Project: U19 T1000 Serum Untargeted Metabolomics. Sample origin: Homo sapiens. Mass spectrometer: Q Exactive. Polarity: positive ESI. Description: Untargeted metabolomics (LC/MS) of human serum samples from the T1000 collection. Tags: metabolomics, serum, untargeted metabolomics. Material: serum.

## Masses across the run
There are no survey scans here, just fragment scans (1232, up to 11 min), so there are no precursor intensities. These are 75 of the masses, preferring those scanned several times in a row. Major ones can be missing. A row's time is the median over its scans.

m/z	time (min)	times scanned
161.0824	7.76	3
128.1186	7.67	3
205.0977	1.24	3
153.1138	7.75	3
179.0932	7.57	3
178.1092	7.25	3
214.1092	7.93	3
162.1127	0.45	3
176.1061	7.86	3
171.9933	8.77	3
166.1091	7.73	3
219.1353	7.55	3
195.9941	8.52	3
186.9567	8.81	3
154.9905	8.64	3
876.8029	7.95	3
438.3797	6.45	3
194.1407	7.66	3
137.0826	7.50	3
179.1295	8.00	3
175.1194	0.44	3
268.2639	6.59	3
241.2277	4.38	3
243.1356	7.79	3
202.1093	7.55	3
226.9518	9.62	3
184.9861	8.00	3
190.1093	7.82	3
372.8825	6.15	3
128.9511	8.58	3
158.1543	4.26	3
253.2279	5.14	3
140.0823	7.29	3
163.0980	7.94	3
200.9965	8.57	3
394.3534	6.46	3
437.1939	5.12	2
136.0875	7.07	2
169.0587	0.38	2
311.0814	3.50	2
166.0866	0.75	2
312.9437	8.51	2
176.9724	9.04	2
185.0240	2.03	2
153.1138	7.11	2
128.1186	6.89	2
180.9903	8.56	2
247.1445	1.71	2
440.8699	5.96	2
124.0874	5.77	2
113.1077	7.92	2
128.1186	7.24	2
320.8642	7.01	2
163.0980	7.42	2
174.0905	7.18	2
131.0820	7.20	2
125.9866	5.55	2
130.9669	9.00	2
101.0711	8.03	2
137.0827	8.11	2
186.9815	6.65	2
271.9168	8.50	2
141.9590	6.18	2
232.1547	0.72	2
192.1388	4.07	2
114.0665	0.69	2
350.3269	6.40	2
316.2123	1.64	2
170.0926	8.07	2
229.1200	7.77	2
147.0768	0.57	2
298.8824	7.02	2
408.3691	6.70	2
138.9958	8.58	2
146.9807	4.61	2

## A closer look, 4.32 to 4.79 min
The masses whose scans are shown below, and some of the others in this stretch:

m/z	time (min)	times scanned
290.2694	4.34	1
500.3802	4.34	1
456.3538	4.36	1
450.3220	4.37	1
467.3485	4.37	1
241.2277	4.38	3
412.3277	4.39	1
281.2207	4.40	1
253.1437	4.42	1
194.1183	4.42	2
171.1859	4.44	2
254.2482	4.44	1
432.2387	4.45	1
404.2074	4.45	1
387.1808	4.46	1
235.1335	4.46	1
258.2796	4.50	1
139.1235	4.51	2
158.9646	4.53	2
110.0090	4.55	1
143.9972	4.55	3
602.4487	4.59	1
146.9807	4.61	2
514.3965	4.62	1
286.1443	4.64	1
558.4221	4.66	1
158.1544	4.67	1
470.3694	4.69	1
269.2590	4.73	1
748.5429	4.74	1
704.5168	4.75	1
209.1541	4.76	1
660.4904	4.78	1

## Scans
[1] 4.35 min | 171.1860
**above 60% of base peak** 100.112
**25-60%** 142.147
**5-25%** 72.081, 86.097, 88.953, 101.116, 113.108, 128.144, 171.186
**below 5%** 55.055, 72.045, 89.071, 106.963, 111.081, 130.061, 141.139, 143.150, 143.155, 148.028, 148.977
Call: Assigned ions: 113.108 C6H13N2+, 100.112 C6H14N+. C10H23N2+; most likely C10H22N2 as [M+H]+. No structure assigned. (p = 0.89).
Candidates for C10H22N2 [M+H]+, with the chance of each: N,N,N',N'-tetraethylethene-1,2-diamine, CCN(C=CN(CC)CC)CC: 17% | not listed: 83%

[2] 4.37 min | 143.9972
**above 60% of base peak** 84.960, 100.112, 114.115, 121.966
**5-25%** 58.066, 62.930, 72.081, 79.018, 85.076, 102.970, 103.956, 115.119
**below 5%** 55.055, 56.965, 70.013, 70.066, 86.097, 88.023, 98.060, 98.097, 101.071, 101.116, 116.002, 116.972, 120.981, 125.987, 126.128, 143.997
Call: By mass alone: 79.018 C5H3O+. No confident formula. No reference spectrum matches.

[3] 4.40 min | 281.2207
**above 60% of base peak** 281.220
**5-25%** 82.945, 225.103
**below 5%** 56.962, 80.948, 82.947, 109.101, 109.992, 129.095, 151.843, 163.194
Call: Ion formula C14H30N2NaO2+; adduct and structure open. This ion alone may not settle the call.

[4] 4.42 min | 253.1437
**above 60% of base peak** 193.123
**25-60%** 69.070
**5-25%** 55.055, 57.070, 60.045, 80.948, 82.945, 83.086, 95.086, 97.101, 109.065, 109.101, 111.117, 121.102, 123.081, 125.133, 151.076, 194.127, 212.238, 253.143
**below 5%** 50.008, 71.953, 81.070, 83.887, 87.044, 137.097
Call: Neutral losses: C2H4O2 to 193.123. C14H21O4+; most likely C14H20O4 as [M+H]+. No structure assigned. (p = 0.89)

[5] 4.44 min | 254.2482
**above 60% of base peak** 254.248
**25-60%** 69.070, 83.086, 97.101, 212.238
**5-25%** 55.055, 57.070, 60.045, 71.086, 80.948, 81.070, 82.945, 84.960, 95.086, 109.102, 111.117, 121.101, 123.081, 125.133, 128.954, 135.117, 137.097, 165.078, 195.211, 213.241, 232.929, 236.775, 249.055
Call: Neutral losses: C2H2O to 212.238. C16H32NO+; most likely C16H31NO as [M+H]+. No structure assigned. (p = 0.87).
Candidates for C16H31NO [M+H]+, with the chance of each: N-[(E)-tetradec-2-enyl]acetamide, CCCCCCCCCCCC=CCNC(C)=O: 22% | not listed: 78%

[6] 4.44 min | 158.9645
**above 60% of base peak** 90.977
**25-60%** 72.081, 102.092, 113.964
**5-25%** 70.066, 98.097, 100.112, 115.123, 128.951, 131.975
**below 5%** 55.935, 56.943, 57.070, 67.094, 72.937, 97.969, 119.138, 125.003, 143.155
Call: Reads as salt cluster ion. This scan alone may not settle the call. (p = 0.78)

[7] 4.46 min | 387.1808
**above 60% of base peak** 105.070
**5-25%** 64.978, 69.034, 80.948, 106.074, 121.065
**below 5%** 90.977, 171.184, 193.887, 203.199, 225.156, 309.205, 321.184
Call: [M+H]+ of C22H26O6; best candidate, uncertain: Cc1ccc(C2OC3COC(c4ccc(C)cc4)OC3C(C(O)CO)O2)cc1. This scan alone may not settle the call. (p = 0.65).
Candidates for C22H26O6 [M+H]+, with the chance of each: Cc1ccc(C2OC3COC(c4ccc(C)cc4)OC3C(C(O)CO)O2)cc1: 65% | Cc1cccc(C2OC3COC(c4cccc(C)c4)OC3C(C(O)CO)O2)c1: 3% | Cc1ccc(C2OC3COC(c4ccccc4C)OC3C(C(O)CO)O2)cc1: 3% | not listed: 29%

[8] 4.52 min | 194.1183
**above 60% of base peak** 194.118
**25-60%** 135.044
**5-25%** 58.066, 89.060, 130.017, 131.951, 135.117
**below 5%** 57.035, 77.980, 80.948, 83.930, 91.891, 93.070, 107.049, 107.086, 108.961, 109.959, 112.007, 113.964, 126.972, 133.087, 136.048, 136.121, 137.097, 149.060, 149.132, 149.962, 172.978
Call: Neutral losses: C3H9N to 135.044. Ion formula probably C11H16NO2+. (p = 0.66).
Candidates for C11H16NO2 [M]+, with the chance of each: (3-carboxyphenyl)methyl-trimethylazanium, C[N+](C)(C)Cc1cccc(C(=O)O)c1: 39% | (4-carboxyphenyl)methyl-trimethylazanium, C[N+](C)(C)Cc1ccc(C(=O)O)cc1: 5% | not listed: 56%

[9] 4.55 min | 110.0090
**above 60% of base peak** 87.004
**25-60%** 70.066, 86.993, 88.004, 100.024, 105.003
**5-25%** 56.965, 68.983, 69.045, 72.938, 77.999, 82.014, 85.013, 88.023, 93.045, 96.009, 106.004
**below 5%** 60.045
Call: Probably not a sample metabolite as such: magnesium adduct ion, MgC3H4NO2+. (p = 0.78)

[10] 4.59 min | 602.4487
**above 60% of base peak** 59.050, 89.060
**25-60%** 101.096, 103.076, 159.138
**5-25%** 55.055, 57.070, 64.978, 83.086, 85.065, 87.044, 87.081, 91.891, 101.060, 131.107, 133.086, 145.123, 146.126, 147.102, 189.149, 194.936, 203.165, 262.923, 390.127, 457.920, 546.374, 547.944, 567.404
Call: Tentatively CCCCCOCCOCCOCCOCCOCCOCCOCCOCCOCCOCCOCCCC or a related isomer (C29H60O11, [M+NH4]+). (p = 0.51) Likely class: Organooxygen compounds.

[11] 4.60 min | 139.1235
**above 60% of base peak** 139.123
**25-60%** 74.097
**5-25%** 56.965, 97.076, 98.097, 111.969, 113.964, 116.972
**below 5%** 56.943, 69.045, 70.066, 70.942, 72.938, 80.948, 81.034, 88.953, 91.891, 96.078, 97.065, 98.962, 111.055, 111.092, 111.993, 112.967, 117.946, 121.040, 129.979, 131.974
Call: Neutral losses: C2H4 to 111.092, C3H6 to 97.076. Ion formula probably C8H15N2+. The call may need more than this one scan.

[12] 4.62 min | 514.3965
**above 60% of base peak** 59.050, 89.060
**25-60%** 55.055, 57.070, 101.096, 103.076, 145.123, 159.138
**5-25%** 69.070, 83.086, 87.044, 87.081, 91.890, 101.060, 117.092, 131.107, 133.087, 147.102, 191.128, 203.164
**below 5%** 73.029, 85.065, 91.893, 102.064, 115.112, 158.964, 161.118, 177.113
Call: Ion formula probably C25H56NO9+. The call may need more than this one scan. (p = 0.51)

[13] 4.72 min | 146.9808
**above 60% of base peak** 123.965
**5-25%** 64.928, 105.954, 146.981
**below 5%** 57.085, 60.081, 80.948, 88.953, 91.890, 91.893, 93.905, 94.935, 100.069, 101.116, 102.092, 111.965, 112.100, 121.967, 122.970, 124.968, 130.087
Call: Reads as inorganic or metal-containing ion. (p = 0.80)

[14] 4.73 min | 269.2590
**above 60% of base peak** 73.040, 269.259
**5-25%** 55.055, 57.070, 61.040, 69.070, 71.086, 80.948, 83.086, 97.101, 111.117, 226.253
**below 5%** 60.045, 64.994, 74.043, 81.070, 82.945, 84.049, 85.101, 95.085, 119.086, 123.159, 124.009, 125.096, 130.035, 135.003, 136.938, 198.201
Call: C16H33N2O+; most likely C16H32N2O as [M+H]+. No structure assigned. (p = 0.81)

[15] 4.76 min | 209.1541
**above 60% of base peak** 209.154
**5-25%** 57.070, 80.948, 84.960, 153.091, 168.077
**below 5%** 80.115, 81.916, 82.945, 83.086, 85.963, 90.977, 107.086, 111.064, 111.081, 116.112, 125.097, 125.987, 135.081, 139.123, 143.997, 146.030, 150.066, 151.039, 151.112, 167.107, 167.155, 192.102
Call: Neutral losses: C3H6 to 167.107, C4H8 to 153.091. Ion formula probably C13H21O2+. The call may need more than this one scan.

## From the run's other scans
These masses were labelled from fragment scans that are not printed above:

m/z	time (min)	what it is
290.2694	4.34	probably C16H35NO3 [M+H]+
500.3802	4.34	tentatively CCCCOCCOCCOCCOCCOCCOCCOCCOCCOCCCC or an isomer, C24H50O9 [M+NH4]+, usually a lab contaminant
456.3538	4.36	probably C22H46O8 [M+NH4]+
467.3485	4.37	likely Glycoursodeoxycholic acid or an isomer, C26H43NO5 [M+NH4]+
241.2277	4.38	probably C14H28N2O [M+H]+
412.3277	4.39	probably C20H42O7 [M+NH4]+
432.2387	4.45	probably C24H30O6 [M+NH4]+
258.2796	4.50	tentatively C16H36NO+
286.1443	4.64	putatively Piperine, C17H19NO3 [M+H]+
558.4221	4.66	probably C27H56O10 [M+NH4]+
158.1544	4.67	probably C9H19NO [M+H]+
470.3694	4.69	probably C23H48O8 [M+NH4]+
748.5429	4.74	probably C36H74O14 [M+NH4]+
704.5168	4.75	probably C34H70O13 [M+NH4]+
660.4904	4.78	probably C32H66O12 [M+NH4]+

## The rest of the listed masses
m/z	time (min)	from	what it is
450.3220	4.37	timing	probably [M+H]+ of the molecule that gives 467.3485 (likely Glycoursodeoxycholic acid or an isomer)
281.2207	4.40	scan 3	probably C14H30N2NaO2+
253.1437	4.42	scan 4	probably C14H20O4 [M+H]+
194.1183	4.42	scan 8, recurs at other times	tentatively C11H16NO2+ (perhaps background, or a peak's tail)
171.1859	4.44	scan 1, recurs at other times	probably C10H22N2 [M+H]+ (perhaps background, or a peak's tail)
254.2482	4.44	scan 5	probably C16H31NO [M+H]+
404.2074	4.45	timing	probably [M+NH4]+ of the molecule that gives 387.1808 (C22H26O6)
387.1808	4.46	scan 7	tentatively Cc1ccc(C2OC3COC(c4ccc(C)cc4)OC3C(C(O)CO)O2)cc1, C22H26O6 [M+H]+
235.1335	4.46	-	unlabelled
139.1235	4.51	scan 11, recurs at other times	tentatively C8H15N2+ (perhaps background, or a peak's tail)
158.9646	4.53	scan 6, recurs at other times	probably a salt cluster ion (perhaps background, or a peak's tail)
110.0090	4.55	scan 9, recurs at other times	probably a magnesium adduct ion (perhaps background, or a peak's tail)
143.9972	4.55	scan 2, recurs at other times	unlabelled (perhaps background, or a peak's tail)
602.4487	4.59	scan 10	tentatively CCCCCOCCOCCOCCOCCOCCOCCOCCOCCOCCOCCOCCCC or an isomer, C29H60O11 [M+NH4]+, usually a lab contaminant
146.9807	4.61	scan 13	probably an inorganic or metal-containing ion
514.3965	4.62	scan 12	tentatively C25H56NO9+
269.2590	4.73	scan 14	probably C16H32N2O [M+H]+
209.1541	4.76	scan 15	tentatively C13H21O2+

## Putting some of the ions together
- At 4.37 min, 2 masses probably come from one molecule, likely Glycoursodeoxycholic acid or an isomer (C26H43NO5): 467.3485 [M+NH4]+ and 450.3220 [M+H]+.
- At 4.46 min, 2 masses probably come from one molecule, tentatively Cc1ccc(C2OC3COC(c4ccc(C)cc4)OC3C(C(O)CO)O2)cc1 (C22H26O6): 387.1808 [M+H]+ and 404.2074 [M+NH4]+.